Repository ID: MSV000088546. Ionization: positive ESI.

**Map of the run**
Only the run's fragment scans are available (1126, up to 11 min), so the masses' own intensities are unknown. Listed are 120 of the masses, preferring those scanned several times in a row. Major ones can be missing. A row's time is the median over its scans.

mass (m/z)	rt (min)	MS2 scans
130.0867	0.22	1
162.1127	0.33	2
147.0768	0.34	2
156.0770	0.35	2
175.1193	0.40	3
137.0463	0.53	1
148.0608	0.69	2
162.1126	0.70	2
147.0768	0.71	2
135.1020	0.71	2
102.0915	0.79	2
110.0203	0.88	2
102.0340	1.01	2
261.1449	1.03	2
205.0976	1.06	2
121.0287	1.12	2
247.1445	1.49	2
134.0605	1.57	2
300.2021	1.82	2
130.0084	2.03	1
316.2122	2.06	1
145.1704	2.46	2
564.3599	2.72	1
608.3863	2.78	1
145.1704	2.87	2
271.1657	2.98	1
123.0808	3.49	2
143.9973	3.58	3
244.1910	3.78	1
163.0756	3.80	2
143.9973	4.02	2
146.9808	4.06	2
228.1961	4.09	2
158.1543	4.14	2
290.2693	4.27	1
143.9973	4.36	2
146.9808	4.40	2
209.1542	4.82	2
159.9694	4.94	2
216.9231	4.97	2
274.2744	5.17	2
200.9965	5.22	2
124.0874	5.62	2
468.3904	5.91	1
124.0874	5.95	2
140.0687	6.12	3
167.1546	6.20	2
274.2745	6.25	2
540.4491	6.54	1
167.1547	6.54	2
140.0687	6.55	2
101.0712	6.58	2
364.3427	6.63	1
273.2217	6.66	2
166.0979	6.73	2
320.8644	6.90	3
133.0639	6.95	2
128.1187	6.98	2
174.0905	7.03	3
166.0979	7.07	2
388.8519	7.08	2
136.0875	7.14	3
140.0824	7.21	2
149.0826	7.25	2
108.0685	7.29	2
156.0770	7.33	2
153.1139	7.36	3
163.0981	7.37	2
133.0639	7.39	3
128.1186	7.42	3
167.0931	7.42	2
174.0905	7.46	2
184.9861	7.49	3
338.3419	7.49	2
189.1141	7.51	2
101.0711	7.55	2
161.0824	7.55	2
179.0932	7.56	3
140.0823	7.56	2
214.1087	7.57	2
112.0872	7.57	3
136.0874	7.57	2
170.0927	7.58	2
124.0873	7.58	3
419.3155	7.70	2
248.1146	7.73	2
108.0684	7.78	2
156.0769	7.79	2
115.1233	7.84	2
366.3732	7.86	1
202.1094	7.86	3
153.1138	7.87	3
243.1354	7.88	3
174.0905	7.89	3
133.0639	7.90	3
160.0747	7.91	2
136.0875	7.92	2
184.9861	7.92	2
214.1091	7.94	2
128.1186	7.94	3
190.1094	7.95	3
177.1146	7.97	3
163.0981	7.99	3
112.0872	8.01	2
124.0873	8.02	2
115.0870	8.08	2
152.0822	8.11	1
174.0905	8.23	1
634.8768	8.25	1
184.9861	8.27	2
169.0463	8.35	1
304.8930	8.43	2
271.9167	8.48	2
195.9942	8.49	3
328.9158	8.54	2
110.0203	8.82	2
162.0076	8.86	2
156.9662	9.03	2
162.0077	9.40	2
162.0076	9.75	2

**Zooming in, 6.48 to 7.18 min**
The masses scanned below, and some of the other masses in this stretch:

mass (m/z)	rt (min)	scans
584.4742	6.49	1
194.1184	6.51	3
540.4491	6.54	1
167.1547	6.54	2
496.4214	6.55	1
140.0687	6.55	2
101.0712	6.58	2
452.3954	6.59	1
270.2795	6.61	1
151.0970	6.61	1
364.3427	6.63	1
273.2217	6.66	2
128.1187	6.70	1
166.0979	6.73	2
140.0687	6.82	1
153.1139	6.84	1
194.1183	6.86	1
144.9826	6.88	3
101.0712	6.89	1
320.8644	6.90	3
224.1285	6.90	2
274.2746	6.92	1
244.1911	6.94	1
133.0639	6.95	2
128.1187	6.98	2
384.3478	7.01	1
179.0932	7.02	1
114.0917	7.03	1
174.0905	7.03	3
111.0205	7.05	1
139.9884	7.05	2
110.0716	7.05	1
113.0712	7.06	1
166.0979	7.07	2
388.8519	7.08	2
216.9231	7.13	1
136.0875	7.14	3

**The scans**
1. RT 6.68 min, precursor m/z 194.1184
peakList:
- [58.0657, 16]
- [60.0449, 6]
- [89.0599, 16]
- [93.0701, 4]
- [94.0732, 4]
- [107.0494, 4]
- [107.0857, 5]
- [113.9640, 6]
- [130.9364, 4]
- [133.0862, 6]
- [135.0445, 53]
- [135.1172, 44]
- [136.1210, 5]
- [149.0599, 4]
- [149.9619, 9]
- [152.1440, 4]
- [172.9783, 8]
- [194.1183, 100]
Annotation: Ion formula probably C11H16NO2+. Estimated probability 0.80.
Fragment ions: 58.0657: C3H8N+; 60.0449: C2H6NO+; 93.0701: C7H9+; 107.0494: C7H7O+ loss of C4H9NO; 107.0857: C8H11+ loss of C3H5NO2; 135.0445: C8H7O2+ loss of C3H9N; 135.1172: C10H15+ loss of CHNO2; 149.0599: C9H9O2+ loss of C2H7N; 194.1183: precursor

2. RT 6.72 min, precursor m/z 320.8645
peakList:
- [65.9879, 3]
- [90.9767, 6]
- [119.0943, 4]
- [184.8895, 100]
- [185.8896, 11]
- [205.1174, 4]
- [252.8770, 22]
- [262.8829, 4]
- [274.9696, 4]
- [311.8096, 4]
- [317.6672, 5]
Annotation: Likely inorganic or metal-containing ion. Estimated probability 0.80.

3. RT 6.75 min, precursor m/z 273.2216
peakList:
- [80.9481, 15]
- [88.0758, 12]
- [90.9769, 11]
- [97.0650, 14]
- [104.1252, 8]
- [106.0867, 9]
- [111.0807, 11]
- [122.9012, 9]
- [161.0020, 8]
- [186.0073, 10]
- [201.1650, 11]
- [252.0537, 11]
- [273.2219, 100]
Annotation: Ion formula probably C19H29O+. A better scan would help confirm this.

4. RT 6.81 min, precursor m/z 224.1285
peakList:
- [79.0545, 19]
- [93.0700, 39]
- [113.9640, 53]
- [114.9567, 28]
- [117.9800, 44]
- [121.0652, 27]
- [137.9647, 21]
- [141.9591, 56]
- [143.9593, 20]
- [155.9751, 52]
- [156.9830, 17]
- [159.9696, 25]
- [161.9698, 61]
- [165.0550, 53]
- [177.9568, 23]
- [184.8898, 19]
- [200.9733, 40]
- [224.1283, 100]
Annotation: Ion formula probably C12H18NO3+. A better scan would help confirm this. Some main peaks are unassigned, so the spectrum may be mixed.

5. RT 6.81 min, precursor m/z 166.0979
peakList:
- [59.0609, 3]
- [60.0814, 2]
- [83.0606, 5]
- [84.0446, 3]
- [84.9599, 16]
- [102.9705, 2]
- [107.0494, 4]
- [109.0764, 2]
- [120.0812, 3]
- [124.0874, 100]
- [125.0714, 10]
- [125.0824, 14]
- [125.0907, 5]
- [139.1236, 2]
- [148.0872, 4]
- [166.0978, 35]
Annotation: Likely formula C8H11N3O ([M+H]+, ion C8H12N3O+). Estimated probability 0.87.
Fragment ions: 83.0606: C4H7N2+ loss of C4H5NO; 107.0494: C7H7O+ loss of CH5N3; 124.0874: C6H10N3+ loss of C2H2O; 125.0714: C6H9N2O+ loss of C2H3N; 148.0872: C8H10N3+ loss of H2O; 166.0978: precursor
Candidates for C8H11N3O [M+H]+, with the chance of each: N-(2,5-dimethylpyrimidin-4-yl)acetamide, CC(=O)Nc1nc(C)ncc1C (in silico) 9%; CC(=O)Nc1cnc(C)nc1C (in silico) 4%; CC(=O)Nc1nc(C)cnc1C (in silico) 4%; other 83%

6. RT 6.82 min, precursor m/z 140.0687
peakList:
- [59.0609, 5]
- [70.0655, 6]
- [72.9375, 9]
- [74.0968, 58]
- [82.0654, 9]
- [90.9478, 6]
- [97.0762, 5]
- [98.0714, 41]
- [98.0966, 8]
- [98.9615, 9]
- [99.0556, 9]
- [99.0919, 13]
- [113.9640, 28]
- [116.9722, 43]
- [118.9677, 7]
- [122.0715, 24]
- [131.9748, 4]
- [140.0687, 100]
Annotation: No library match. Formula: undetermined. Low-mass fragments fit 99.0556 C4H7N2O+, 98.0714 C4H8N3+, 70.0655 C4H8N+, 59.0609 C2H7N2+.

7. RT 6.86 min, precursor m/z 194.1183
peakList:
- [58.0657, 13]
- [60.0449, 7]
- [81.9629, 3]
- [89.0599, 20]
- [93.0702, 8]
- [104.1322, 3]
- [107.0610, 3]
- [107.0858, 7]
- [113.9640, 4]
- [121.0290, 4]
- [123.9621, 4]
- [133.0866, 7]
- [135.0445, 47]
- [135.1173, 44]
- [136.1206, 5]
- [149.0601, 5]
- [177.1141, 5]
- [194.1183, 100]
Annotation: Ion formula probably C11H16NO2+. Estimated probability 0.80.
Fragment ions: 58.0657: C3H8N+; 60.0449: C2H6NO+; 93.0702: C7H9+; 107.0858: C8H11+ loss of C3H5NO2; 121.0290: C7H5O2+ loss of C4H11N; 135.0445: C8H7O2+ loss of C3H9N; 135.1173: C10H15+ loss of CHNO2; 149.0601: C9H9O2+ loss of C2H7N; 194.1183: precursor

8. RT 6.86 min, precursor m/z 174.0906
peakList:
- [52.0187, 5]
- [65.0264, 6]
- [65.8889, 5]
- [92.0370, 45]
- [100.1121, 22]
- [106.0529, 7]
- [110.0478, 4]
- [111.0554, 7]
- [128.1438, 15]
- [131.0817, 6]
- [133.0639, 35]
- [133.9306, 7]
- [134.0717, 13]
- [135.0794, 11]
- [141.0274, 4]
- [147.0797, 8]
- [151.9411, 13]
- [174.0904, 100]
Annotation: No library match. Formula: undetermined. Losses from the precursor: HCN to 147.0797. Low-mass fragments fit 134.0717 C7H8N3+, 100.1121 C6H14N+, 52.0187 C3H2N+.

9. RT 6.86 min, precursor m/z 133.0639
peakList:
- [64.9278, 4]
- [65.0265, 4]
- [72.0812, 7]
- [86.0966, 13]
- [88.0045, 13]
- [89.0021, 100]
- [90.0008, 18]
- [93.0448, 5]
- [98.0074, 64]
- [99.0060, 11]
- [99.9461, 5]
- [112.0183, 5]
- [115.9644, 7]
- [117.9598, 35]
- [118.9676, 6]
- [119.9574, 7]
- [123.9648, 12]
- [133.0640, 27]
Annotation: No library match. Formula: undetermined. Low-mass fragments fit 86.0966 C5H12N+, 72.0812 C4H10N+.

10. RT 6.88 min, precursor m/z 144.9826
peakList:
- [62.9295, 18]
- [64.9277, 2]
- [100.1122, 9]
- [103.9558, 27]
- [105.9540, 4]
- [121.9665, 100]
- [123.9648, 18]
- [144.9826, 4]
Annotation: Likely inorganic or metal-containing ion. Estimated probability 0.80.

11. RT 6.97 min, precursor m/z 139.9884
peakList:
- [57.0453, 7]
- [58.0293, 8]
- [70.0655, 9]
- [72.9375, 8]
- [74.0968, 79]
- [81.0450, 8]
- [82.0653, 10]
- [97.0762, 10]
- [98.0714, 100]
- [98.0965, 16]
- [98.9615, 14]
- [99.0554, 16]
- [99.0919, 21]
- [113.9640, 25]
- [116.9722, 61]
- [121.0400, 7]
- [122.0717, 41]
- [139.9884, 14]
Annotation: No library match. Formula: undetermined.

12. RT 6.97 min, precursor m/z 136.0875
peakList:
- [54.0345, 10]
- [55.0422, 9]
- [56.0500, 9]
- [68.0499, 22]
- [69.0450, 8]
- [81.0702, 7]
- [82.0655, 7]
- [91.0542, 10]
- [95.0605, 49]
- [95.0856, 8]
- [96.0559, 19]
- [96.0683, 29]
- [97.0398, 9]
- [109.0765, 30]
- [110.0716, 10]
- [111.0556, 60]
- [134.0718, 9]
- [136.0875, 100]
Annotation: Ion formula probably C7H10N3+. Estimated probability 0.82.
Fragment ions: 54.0345: C3H4N+ loss of C4H6N2; 56.0500: C3H6N+ loss of C4H4N2; 68.0499: C4H6N+ loss of C3H4N2; 69.0450: C3H5N2+ loss of C4H5N; 81.0702: C6H9+ loss of CHN3; 82.0655: C5H8N+ loss of C2H2N2; 95.0605: C5H7N2+ loss of C2H3N; 96.0559: C4H6N3+ loss of C3H4; 109.0765: C6H9N2+ loss of HCN; 110.0716: C5H8N3+ loss of C2H2; 136.0875: precursor

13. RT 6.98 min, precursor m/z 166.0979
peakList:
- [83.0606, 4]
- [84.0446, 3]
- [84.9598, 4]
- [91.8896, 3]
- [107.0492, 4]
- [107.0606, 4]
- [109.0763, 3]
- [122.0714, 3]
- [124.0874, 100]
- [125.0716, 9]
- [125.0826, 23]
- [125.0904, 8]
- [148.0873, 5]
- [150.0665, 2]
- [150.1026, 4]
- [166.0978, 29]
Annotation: Likely formula C8H11N3O ([M+H]+, ion C8H12N3O+). Estimated probability 0.89.
Fragment ions: 83.0606: C4H7N2+ loss of C4H5NO; 124.0874: C6H10N3+ loss of C2H2O; 125.0716: C6H9N2O+ loss of C2H3N; 148.0873: C8H10N3+ loss of H2O; 166.0978: precursor
Candidates for C8H11N3O [M+H]+, with the chance of each: N-(2,5-dimethylpyrimidin-4-yl)acetamide, CC(=O)Nc1nc(C)ncc1C (in silico) 9%; CC(=O)Nc1cnc(C)nc1C (in silico) 4%; CC(=O)Nc1nc(C)cnc1C (in silico) 4%; other 83%

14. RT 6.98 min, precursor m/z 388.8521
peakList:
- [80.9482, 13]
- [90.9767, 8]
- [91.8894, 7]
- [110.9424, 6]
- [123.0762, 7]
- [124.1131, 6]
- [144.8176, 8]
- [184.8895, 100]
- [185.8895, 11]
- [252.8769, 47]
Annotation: Likely inorganic or metal-containing ion. Estimated probability 0.80.

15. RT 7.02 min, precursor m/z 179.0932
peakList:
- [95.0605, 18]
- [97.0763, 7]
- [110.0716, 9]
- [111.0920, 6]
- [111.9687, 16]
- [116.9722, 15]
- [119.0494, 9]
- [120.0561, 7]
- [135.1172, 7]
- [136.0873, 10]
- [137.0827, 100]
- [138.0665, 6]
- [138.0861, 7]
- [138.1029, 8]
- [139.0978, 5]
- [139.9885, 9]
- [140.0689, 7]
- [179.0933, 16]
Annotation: Likely formula C8H10N4O ([M+H]+, ion C8H11N4O+). Estimated probability 0.80.
Fragment ions: 95.0605: C5H7N2+ loss of C3H4N2O; 97.0763: C5H9N2+ loss of C3H2N2O; 110.0716: C5H8N3+ loss of C3H3NO; 111.0920: C6H11N2+ loss of C2N2O; 120.0561: C6H6N3+ loss of C2H5NO; 136.0873: C7H10N3+ loss of HNCO; 137.0827: C6H9N4+ loss of C2H2O; 138.0665: C6H8N3O+ loss of C2H3N; 179.0933: precursor

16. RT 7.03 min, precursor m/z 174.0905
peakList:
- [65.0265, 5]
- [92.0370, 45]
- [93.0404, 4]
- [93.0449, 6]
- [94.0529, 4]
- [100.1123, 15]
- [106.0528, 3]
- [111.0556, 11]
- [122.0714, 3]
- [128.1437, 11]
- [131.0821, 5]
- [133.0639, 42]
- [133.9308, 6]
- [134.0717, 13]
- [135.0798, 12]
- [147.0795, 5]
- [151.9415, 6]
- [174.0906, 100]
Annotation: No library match. Formula: undetermined. Losses from the precursor: HCN to 147.0795. Low-mass fragments fit 134.0717 C7H8N3+, 100.1123 C6H14N+.

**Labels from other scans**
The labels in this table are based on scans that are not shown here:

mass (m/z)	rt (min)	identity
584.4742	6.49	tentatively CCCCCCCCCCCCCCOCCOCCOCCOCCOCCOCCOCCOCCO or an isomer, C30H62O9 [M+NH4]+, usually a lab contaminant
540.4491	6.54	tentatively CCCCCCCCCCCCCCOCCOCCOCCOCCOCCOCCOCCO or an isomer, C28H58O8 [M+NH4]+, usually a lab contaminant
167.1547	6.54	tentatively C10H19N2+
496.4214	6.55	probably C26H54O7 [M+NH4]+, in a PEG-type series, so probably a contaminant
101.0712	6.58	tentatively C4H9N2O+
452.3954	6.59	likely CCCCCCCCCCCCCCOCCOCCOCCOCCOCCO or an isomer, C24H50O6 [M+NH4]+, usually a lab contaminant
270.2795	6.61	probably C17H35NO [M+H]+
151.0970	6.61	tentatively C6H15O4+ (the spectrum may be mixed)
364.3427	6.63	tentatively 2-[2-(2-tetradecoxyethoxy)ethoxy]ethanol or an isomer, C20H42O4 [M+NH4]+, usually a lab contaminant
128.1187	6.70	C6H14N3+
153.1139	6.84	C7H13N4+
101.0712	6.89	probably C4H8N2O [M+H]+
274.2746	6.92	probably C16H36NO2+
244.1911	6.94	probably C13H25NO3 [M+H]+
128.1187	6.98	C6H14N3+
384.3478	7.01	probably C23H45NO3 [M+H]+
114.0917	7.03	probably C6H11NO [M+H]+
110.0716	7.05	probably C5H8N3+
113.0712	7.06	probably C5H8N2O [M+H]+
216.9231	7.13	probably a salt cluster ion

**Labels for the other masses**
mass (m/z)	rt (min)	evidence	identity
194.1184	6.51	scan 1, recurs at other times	tentatively C11H16NO2+ (perhaps background, or a peak's tail)
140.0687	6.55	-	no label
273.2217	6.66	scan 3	tentatively C19H29O+
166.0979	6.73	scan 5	probably C8H11N3O [M+H]+
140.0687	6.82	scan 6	no label
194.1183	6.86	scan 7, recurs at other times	tentatively C11H16NO2+ (perhaps background, or a peak's tail)
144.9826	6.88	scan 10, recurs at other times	probably an inorganic or metal-containing ion (perhaps background, or a peak's tail)
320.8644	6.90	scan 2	probably an inorganic or metal-containing ion
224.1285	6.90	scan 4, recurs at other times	tentatively C12H18NO3+ (the spectrum may be mixed) (perhaps background, or a peak's tail)
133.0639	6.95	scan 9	no label
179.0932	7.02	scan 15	probably C8H10N4O [M+H]+
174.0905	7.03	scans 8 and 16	no label
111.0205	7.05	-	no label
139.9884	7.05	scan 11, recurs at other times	no label (perhaps background, or a peak's tail)
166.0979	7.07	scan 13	probably C8H11N3O [M+H]+
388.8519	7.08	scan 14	probably an inorganic or metal-containing ion
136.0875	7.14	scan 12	tentatively C7H10N3+